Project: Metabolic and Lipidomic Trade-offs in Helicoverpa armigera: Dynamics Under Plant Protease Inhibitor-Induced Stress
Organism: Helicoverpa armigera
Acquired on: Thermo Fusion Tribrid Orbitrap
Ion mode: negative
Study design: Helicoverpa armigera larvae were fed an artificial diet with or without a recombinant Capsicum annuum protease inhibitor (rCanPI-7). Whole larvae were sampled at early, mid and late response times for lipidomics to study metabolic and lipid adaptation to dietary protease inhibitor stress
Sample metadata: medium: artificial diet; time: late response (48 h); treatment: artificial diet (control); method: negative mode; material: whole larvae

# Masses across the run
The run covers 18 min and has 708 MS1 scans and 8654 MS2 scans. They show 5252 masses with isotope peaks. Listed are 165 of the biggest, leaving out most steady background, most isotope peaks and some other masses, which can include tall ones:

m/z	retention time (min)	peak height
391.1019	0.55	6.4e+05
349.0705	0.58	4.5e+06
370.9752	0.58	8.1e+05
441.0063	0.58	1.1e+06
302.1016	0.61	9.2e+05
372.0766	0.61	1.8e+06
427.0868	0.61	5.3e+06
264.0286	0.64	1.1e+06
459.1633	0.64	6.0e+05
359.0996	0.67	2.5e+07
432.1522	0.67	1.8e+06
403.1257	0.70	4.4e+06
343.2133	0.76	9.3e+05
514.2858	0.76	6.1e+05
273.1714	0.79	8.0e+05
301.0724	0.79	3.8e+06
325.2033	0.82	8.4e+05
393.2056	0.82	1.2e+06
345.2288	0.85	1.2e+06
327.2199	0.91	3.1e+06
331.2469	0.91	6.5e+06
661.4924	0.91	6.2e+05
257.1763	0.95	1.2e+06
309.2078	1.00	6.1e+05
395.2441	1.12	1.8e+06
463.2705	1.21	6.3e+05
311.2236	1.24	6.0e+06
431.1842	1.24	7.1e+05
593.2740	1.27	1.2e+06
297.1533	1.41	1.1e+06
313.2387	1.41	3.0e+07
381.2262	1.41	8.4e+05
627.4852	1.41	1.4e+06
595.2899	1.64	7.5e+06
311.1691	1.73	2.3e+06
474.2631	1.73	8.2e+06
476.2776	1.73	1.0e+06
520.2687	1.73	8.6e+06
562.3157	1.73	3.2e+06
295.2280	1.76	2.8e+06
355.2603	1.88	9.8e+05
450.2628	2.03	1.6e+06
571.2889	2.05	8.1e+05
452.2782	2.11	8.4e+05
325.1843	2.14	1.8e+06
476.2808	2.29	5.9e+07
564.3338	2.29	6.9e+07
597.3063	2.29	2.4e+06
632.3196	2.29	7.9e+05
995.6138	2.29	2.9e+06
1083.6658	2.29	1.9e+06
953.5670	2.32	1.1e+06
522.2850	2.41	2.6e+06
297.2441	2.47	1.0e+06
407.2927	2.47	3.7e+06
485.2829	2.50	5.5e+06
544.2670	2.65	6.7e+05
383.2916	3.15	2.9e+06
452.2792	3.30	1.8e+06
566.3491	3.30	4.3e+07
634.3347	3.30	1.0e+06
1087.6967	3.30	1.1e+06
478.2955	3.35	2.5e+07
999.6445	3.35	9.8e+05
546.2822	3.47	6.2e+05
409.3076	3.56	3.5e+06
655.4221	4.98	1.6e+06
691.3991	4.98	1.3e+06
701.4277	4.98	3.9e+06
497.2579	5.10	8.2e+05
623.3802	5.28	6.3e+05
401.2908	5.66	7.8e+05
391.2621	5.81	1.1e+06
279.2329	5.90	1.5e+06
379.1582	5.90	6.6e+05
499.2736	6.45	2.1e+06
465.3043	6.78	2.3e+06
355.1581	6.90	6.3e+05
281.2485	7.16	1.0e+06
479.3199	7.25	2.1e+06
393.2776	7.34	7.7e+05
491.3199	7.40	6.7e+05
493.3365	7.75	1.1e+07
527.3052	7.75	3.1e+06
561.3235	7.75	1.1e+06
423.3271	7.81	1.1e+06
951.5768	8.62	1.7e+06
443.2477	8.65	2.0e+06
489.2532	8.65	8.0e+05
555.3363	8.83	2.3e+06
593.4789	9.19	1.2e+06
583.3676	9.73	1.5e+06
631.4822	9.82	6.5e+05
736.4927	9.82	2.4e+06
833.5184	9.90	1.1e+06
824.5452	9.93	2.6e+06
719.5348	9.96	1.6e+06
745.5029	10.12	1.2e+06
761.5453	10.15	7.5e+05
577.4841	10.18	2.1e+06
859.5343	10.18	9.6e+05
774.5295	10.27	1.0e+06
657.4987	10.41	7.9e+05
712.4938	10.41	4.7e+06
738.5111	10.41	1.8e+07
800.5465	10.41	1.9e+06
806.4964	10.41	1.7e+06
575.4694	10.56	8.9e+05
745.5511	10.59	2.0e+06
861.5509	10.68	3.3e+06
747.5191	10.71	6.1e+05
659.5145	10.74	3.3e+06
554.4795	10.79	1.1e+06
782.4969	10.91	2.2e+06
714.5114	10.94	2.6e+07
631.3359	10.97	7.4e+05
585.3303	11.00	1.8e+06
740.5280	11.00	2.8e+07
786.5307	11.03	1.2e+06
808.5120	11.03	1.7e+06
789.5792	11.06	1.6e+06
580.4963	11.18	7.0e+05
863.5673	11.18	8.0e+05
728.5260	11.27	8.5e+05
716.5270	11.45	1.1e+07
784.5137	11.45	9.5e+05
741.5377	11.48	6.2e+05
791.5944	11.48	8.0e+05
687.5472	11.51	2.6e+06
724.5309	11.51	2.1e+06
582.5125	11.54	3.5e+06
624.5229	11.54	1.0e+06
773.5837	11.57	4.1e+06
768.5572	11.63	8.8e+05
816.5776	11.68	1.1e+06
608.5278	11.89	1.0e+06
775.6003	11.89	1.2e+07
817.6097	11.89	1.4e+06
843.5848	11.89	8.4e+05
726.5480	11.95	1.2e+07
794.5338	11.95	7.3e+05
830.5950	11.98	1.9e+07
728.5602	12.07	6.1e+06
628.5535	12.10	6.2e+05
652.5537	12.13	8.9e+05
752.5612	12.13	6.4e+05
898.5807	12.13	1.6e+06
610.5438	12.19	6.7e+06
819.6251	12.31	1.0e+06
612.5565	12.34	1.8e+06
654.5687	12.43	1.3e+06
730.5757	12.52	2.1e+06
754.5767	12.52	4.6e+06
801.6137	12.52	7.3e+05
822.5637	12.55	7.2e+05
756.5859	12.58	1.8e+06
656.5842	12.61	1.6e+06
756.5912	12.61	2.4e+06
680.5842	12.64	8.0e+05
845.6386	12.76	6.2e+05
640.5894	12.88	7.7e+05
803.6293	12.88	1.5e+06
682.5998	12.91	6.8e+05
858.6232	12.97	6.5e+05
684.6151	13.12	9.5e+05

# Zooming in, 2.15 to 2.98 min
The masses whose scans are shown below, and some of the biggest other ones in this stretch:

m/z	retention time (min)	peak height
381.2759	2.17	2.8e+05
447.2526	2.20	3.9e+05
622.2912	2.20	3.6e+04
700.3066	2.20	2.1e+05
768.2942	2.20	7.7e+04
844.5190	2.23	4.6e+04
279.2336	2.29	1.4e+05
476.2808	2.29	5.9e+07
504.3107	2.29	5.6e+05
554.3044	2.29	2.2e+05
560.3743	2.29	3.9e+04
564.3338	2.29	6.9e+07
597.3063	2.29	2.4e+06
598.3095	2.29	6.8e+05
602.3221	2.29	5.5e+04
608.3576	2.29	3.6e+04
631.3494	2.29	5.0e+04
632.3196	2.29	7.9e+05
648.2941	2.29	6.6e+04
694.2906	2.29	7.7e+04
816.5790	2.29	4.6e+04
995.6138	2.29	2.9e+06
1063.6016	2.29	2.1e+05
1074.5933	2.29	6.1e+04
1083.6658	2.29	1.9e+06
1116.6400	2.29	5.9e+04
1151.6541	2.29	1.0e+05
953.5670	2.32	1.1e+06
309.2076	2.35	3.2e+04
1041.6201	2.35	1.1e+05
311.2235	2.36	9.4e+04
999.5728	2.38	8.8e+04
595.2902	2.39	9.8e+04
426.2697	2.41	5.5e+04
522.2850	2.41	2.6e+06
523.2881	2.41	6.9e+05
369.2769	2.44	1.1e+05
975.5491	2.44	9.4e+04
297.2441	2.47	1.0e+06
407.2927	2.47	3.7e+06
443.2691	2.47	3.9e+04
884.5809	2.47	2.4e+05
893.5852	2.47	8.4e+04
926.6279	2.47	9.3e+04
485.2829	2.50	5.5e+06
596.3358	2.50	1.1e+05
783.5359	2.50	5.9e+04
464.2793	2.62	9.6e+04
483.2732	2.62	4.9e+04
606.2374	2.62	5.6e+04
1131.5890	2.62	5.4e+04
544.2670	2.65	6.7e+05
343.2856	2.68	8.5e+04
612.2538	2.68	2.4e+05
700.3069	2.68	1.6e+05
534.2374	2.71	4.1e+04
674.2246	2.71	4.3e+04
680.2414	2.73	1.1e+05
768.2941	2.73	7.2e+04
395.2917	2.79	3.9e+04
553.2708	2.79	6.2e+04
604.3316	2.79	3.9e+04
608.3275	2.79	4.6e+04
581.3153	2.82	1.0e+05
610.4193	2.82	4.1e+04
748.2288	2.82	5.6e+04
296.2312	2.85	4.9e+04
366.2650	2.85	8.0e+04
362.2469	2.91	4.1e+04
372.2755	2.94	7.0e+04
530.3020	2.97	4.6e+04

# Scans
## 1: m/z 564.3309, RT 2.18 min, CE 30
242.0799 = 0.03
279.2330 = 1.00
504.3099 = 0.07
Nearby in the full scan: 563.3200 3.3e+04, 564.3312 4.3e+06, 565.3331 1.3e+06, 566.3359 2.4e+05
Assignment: Likely formula C26H50NO7P ([M+HCOO]-, ion C27H51NO9P-). (p = 1.00)

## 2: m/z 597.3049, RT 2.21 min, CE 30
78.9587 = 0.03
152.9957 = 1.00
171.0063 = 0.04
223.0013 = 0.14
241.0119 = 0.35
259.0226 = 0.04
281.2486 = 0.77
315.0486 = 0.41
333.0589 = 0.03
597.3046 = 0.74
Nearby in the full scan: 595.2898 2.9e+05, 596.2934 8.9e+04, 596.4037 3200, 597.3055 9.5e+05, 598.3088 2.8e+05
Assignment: LPI 18:1, C27H51O12P, [M-H]-; lysophosphatidylinositol by its class-specific fragments. Double-bond position and branching are not determined.

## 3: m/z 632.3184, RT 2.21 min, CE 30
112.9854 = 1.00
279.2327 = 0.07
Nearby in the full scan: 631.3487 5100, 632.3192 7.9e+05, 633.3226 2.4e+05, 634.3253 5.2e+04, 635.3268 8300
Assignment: Comes out with scan 1, and the two masses fit one molecule, C26H50NO7P, as [M+HCOO]- there and [M+HCOO+HCOONa]- here. That would make the ion C28H52NNaO11P-.

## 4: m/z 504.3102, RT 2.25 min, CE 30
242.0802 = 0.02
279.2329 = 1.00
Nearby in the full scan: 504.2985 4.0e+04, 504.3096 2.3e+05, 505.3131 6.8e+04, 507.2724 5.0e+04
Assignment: Likely formula C25H48NO7P ([M-H]-, ion C25H47NO7P-). (p = 0.98).
Ranked candidates for C25H48NO7P [M-H]-:
- CCCCCC=CCC=CCCCCCCCC(=O)OCC(O)COP(=O)(O)OCCN(C)C (in silico), p=13%
- CCCCCC=CCC=CCCCCCCCC(=O)OC(CO)COP(=O)(O)OCCN(C)C, p=13%
- other, p=74%

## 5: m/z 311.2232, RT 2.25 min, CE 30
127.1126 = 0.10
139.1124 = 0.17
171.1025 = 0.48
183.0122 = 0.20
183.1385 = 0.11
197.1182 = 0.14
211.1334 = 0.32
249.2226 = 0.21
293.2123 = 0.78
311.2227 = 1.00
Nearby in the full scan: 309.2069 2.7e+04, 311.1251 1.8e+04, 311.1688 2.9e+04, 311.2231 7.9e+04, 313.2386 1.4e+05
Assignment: Assigned ions: 293.2123 C18H29O3-, 249.2226 C17H29O-, 211.1334 C12H19O3-, 197.1182 C11H17O3-, 171.1025 C9H15O3-, 139.1124 C9H15O-. Composition C18H31O4-; not identified further. (p = 1.00)

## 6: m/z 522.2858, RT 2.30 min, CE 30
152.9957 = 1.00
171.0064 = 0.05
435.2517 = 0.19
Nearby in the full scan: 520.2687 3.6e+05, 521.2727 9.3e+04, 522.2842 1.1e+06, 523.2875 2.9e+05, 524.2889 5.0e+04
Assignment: Fragments: 435.2517 C21H40O7P-, 152.9957 C3H6O5P-. Composition C24H45NO9P-; not identified further. (p = 1.00)

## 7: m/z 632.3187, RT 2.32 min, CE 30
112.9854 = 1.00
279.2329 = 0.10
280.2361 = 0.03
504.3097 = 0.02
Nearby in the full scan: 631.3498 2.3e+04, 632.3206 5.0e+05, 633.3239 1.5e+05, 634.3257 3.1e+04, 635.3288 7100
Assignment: Elutes with scan 1, and together they fit one molecule, C26H50NO7P, as [M+HCOO]- there and [M+HCOO+HCOONa]- here. So this ion is probably C28H52NNaO11P-.

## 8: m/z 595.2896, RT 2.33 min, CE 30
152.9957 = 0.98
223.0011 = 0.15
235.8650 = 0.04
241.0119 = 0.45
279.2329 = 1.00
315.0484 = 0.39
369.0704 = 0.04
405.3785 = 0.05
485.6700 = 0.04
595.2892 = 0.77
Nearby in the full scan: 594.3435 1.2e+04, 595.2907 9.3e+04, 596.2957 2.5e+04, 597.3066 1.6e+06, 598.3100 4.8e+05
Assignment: Fragments are those of a lysophosphatidylinositol. Mass fits LPI 18:2, C27H49O12P, as [M-H]-. The chain is known only by its carbons and double bonds.

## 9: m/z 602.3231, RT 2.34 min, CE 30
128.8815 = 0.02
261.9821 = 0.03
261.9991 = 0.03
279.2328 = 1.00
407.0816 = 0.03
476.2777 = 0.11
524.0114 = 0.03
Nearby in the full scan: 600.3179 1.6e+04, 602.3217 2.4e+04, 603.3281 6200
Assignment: Ranked ion formulas (unconfirmed): C26H54NO10P2-, score 0.62; C33H49NO7P-, score 0.09. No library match.

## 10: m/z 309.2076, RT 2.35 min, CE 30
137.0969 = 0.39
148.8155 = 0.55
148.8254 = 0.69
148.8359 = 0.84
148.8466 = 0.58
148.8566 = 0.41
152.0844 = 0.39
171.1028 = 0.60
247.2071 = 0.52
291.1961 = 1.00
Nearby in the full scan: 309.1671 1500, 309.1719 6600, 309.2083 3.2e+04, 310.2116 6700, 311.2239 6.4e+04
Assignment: Fragments: 291.1961 C18H27O3-, 247.2071 C17H27O-, 171.1028 C9H15O3-. Composition C18H29O4-; not identified further. (p = 1.00)

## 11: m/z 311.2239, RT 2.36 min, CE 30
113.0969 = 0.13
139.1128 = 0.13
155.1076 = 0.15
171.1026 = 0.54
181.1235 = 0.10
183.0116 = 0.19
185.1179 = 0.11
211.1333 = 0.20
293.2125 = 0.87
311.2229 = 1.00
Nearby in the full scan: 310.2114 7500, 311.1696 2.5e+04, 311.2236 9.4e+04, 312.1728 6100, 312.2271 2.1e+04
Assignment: Assigned ions: 293.2125 C18H29O3-, 211.1333 C12H19O3-, 171.1026 C9H15O3-, 155.1076 C9H15O2-, 139.1128 C9H15O-, 113.0969 C7H13O-. Composition C18H31O4-; not identified further. May be an in-source fragment. (p = 1.00)

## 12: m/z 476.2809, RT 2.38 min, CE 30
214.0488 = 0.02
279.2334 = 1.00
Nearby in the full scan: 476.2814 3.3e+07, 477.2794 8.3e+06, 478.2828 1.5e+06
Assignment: Likely formula C23H44NO7P ([M-H]-, ion C23H43NO7P-). (p = 1.00) Class: Glycerophospholipids.

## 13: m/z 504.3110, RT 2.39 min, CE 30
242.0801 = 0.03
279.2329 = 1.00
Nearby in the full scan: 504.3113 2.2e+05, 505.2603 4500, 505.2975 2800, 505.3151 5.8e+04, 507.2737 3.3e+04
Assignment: Likely formula C25H48NO7P ([M-H]-, ion C25H47NO7P-). (p = 0.99).
Ranked candidates for C25H48NO7P [M-H]-:
- CCCCCC=CCC=CCCCCCCCC(=O)OCC(O)COP(=O)(O)OCCN(C)C (in silico), p=13%
- CCCCCC=CCC=CCCCCCCCC(=O)OC(CO)COP(=O)(O)OCCN(C)C, p=13%
- other, p=74%

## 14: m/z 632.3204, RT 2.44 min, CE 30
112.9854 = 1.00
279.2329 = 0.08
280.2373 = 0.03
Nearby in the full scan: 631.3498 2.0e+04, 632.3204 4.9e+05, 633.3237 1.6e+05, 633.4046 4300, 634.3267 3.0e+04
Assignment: This mass peaks at the same time as that of scan 1, and together they fit one molecule, C26H50NO7P, as [M+HCOO]- there and [M+HCOO+HCOONa]- here. The ion is then C28H52NNaO11P-.

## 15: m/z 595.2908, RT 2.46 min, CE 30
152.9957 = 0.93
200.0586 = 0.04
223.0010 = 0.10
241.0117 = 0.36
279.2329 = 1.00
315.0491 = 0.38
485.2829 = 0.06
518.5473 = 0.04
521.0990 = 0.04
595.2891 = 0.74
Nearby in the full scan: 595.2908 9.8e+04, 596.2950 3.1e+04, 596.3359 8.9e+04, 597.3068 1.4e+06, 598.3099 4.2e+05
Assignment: Assigned ions: 279.2329 C18H31O2-, 241.0117 C6H10O8P-, 223.0010 C6H8O7P-, 152.9957 C3H6O5P-. Fragments are those of a lysophosphatidylinositol. Mass fits LPI 18:2, C27H49O12P, as [M-H]-. Double-bond position and branching are not determined.

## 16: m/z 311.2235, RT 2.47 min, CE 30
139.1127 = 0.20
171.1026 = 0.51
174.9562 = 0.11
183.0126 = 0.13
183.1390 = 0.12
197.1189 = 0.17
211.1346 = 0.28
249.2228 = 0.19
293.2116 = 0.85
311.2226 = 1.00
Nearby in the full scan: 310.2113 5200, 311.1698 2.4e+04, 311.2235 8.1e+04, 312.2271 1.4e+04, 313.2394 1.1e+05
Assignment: Composition C18H31O4-; not identified further. (p = 1.00)

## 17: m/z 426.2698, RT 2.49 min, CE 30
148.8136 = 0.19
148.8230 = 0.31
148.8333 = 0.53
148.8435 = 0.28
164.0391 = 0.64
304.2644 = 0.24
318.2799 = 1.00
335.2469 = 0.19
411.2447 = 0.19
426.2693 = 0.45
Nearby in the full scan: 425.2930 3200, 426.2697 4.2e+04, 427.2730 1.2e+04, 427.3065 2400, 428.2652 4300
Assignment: Ion formula probably C23H40NO4S-. (p = 0.51)

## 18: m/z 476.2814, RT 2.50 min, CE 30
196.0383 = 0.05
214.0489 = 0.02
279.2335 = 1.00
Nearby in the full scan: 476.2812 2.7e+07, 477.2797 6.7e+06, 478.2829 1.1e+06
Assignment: Likely formula C23H44NO7P ([M-H]-, ion C23H43NO7P-). (p = 1.00) Class: Glycerophospholipids.

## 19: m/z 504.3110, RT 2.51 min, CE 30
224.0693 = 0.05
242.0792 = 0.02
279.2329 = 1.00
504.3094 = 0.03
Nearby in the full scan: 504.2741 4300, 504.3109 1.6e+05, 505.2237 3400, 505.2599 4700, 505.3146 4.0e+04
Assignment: Likely formula C25H48NO7P ([M-H]-, ion C25H47NO7P-). (p = 0.99).
Ranked candidates for C25H48NO7P [M-H]-:
- CCCCCC=CCC=CCCCCCCCC(=O)OCC(O)COP(=O)(O)OCCN(C)C (in silico), p=13%
- CCCCCC=CCC=CCCCCCCCC(=O)OC(CO)COP(=O)(O)OCCN(C)C, p=13%
- other, p=74%

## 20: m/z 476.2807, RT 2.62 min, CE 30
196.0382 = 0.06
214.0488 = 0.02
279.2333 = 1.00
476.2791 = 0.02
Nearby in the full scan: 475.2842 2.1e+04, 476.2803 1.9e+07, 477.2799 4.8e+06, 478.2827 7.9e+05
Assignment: Likely formula C23H44NO7P ([M-H]-, ion C23H43NO7P-). (p = 1.00) Class: Glycerophospholipids.

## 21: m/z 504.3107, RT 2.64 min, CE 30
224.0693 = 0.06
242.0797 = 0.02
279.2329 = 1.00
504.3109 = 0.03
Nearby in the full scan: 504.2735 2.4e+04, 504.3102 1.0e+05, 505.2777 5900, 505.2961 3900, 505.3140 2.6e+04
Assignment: Likely formula C25H48NO7P ([M-H]-, ion C25H47NO7P-). (p = 0.99).
Ranked candidates for C25H48NO7P [M-H]-:
- CCCCCC=CCC=CCCCCCCCC(=O)OCC(O)COP(=O)(O)OCCN(C)C (in silico), p=13%
- CCCCCC=CCC=CCCCCCCCC(=O)OC(CO)COP(=O)(O)OCCN(C)C, p=13%
- other, p=74%

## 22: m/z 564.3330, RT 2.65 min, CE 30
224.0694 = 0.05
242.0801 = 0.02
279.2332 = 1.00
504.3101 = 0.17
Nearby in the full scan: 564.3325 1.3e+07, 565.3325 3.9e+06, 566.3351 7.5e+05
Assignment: Likely formula C26H50NO7P ([M+HCOO]-, ion C27H51NO9P-). (p = 1.00)

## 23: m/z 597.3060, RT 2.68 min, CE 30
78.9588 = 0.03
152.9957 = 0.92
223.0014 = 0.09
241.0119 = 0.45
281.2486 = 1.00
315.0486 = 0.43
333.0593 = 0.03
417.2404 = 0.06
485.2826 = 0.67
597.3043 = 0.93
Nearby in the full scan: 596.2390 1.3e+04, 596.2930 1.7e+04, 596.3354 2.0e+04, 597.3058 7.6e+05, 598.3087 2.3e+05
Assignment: Lipid: LPI 18:1 (C27H51O12P, [M-H]-). Double-bond position and branching are not determined.

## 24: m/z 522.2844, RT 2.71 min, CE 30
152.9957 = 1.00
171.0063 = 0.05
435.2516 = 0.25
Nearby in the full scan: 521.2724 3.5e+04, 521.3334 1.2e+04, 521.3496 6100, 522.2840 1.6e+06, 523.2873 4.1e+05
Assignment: Composition C24H45NO9P-; not identified further. (p = 1.00)

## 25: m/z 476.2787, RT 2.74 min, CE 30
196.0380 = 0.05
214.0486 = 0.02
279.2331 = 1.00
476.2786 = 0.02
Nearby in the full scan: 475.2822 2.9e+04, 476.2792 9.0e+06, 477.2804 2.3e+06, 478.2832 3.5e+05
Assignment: Likely formula C23H44NO7P ([M-H]-, ion C23H43NO7P-). (p = 1.00)

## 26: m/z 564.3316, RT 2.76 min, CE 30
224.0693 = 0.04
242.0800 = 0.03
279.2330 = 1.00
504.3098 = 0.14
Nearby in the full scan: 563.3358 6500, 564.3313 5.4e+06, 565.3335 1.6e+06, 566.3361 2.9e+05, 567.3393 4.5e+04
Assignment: Likely formula C26H50NO7P ([M+HCOO]-, ion C27H51NO9P-). (p = 1.00) Class: Glycerophospholipids.

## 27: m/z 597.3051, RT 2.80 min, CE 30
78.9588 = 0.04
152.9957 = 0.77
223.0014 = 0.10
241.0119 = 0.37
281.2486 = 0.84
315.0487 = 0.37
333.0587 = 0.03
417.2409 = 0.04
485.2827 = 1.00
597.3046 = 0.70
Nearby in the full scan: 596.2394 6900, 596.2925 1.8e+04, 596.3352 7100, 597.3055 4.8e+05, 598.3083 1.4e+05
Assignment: LPI 18:1, C27H51O12P, [M-H]-; lysophosphatidylinositol by its class-specific fragments. Double-bond position and branching are not determined.

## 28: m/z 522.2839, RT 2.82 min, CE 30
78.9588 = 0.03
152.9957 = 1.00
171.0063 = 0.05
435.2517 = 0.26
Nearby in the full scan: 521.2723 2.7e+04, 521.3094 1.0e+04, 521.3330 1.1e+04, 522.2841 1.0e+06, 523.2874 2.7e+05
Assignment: Assigned ions: 435.2517 C21H40O7P-, 171.0063 C3H8O6P-, 152.9957 C3H6O5P-. Composition C24H45NO9P-; not identified further. (p = 1.00)

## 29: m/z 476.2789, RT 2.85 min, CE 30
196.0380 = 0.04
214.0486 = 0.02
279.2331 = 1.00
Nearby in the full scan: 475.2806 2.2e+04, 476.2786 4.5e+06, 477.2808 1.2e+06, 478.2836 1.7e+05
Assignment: Likely formula C23H44NO7P ([M-H]-, ion C23H43NO7P-). (p = 1.00)

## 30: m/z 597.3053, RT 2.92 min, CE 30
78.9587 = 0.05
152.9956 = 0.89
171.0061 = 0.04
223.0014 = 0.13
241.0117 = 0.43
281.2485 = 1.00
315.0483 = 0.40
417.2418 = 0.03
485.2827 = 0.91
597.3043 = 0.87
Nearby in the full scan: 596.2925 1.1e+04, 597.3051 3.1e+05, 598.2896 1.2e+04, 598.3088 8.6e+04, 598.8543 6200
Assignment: Fragments are those of a lysophosphatidylinositol. Mass fits LPI 18:1, C27H51O12P, as [M-H]-. The chain is known only by its carbons and double bonds.

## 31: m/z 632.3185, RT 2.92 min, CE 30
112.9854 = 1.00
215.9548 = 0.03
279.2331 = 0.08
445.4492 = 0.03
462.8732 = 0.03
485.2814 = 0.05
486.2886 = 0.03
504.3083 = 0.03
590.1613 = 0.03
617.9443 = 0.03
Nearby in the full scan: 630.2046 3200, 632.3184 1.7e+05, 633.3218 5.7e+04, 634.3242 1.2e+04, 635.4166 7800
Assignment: This mass peaks at the same time as that of scan 1, and the two masses fit one molecule, C26H50NO7P, as [M+HCOO]- there and [M+HCOO+HCOONa]- here. That would make the ion C28H52NNaO11P-.

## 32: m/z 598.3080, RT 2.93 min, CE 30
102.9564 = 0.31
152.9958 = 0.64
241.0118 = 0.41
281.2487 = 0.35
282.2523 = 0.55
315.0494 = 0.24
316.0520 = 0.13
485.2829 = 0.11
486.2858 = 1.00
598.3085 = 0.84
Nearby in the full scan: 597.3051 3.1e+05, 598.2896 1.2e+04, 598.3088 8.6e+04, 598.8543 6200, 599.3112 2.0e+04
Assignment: Composition C27H50O12P-; not identified further. The selected precursor is its M+1 isotope peak. (p = 0.98)

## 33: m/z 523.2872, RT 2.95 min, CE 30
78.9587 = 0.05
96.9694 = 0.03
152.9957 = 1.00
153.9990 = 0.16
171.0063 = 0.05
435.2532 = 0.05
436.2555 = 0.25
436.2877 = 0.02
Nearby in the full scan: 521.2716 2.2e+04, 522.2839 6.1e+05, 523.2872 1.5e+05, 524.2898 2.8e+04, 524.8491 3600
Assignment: Composition C24H45NO9P-; not identified further. (p = 0.98) Class: Glycerophospholipids. The selected precursor is its M+1 isotope peak.

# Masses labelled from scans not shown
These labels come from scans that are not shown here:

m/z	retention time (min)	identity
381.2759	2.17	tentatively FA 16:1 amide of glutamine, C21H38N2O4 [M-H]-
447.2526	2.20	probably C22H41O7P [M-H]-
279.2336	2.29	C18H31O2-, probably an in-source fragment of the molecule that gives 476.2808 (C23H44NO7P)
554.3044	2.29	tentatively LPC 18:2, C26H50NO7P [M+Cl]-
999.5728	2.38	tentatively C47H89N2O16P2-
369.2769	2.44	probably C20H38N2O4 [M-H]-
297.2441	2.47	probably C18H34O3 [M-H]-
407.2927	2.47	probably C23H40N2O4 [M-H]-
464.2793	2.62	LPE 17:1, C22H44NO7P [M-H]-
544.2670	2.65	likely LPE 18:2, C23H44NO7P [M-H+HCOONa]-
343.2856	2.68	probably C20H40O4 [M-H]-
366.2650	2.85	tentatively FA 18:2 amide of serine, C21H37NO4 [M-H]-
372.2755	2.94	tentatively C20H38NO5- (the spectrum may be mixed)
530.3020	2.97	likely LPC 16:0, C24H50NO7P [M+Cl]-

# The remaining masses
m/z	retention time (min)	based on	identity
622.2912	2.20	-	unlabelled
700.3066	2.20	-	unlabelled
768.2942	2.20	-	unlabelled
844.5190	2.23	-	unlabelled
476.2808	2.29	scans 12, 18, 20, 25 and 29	probably C23H44NO7P [M-H]-
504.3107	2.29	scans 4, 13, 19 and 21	probably C25H48NO7P [M-H]-
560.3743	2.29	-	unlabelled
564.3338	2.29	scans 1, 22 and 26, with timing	probably [M+HCOO]- of the molecule that gives 554.3044 (tentatively LPC 18:2)
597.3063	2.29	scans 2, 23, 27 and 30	LPI 18:1, C27H51O12P [M-H]-
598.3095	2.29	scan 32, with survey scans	probably an isotope peak of 597.3063
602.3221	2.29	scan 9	unlabelled
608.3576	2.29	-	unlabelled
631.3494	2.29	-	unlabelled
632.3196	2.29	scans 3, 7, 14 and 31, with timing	probably C28H52NNaO11P-, though it may just be [M+CF3COO]- of the molecule that gives 554.3044 (tentatively LPC 18:2)
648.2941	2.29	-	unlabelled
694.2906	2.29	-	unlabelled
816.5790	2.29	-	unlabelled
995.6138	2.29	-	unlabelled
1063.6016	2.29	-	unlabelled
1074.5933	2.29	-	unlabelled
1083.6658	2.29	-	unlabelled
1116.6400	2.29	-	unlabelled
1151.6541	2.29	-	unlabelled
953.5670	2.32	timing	probably [2M-H]- of the molecule that gives 476.2808 (C23H44NO7P)
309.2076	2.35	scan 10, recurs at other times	C18H29O4- (perhaps background, or a peak's tail)
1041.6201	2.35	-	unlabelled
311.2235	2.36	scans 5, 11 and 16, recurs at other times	C18H31O4- (perhaps background, or a peak's tail)
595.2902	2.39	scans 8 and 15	LPI 18:2, C27H49O12P [M-H]-
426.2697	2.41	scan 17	tentatively C23H40NO4S-
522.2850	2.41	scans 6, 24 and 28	C24H45NO9P-
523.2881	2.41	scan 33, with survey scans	probably an isotope peak of 522.2850
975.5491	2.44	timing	probably [M+Na-2H]- of the molecule that gives 999.5728 (tentatively C46H88N2O14P2)
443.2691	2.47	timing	probably [M+Cl]- of the molecule that gives 407.2927 (C23H40N2O4)
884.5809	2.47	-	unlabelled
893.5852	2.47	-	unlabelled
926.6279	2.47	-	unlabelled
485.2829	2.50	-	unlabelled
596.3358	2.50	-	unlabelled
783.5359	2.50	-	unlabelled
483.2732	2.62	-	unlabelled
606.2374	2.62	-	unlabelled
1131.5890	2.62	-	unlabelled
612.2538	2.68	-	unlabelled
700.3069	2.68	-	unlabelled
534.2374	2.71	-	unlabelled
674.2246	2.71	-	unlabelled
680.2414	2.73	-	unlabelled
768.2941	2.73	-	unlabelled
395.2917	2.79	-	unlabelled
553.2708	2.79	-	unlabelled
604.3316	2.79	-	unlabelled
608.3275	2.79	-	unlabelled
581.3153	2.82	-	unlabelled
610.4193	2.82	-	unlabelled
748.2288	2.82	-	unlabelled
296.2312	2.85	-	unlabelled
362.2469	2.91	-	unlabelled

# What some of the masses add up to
- At 2.29 min, 2 masses probably come from one molecule, tentatively LPC 18:2 (C26H50NO7P): 554.3044 [M+Cl]- and 564.3338 [M+HCOO]-.
- At 2.29 min, 3 masses probably come from one molecule, C23H44NO7P: 476.2808 [M-H]-, 953.5670 [2M-H]- and 279.2336 fragment.
- At 2.38 min, 2 masses probably come from one molecule, C46H88N2O14P2: 999.5728 [M+HCOO]- and 975.5491 [M+Na-2H]-.
- At 2.47 min, 2 masses probably come from one molecule, C23H40N2O4: 407.2927 [M-H]- and 443.2691 [M+Cl]-.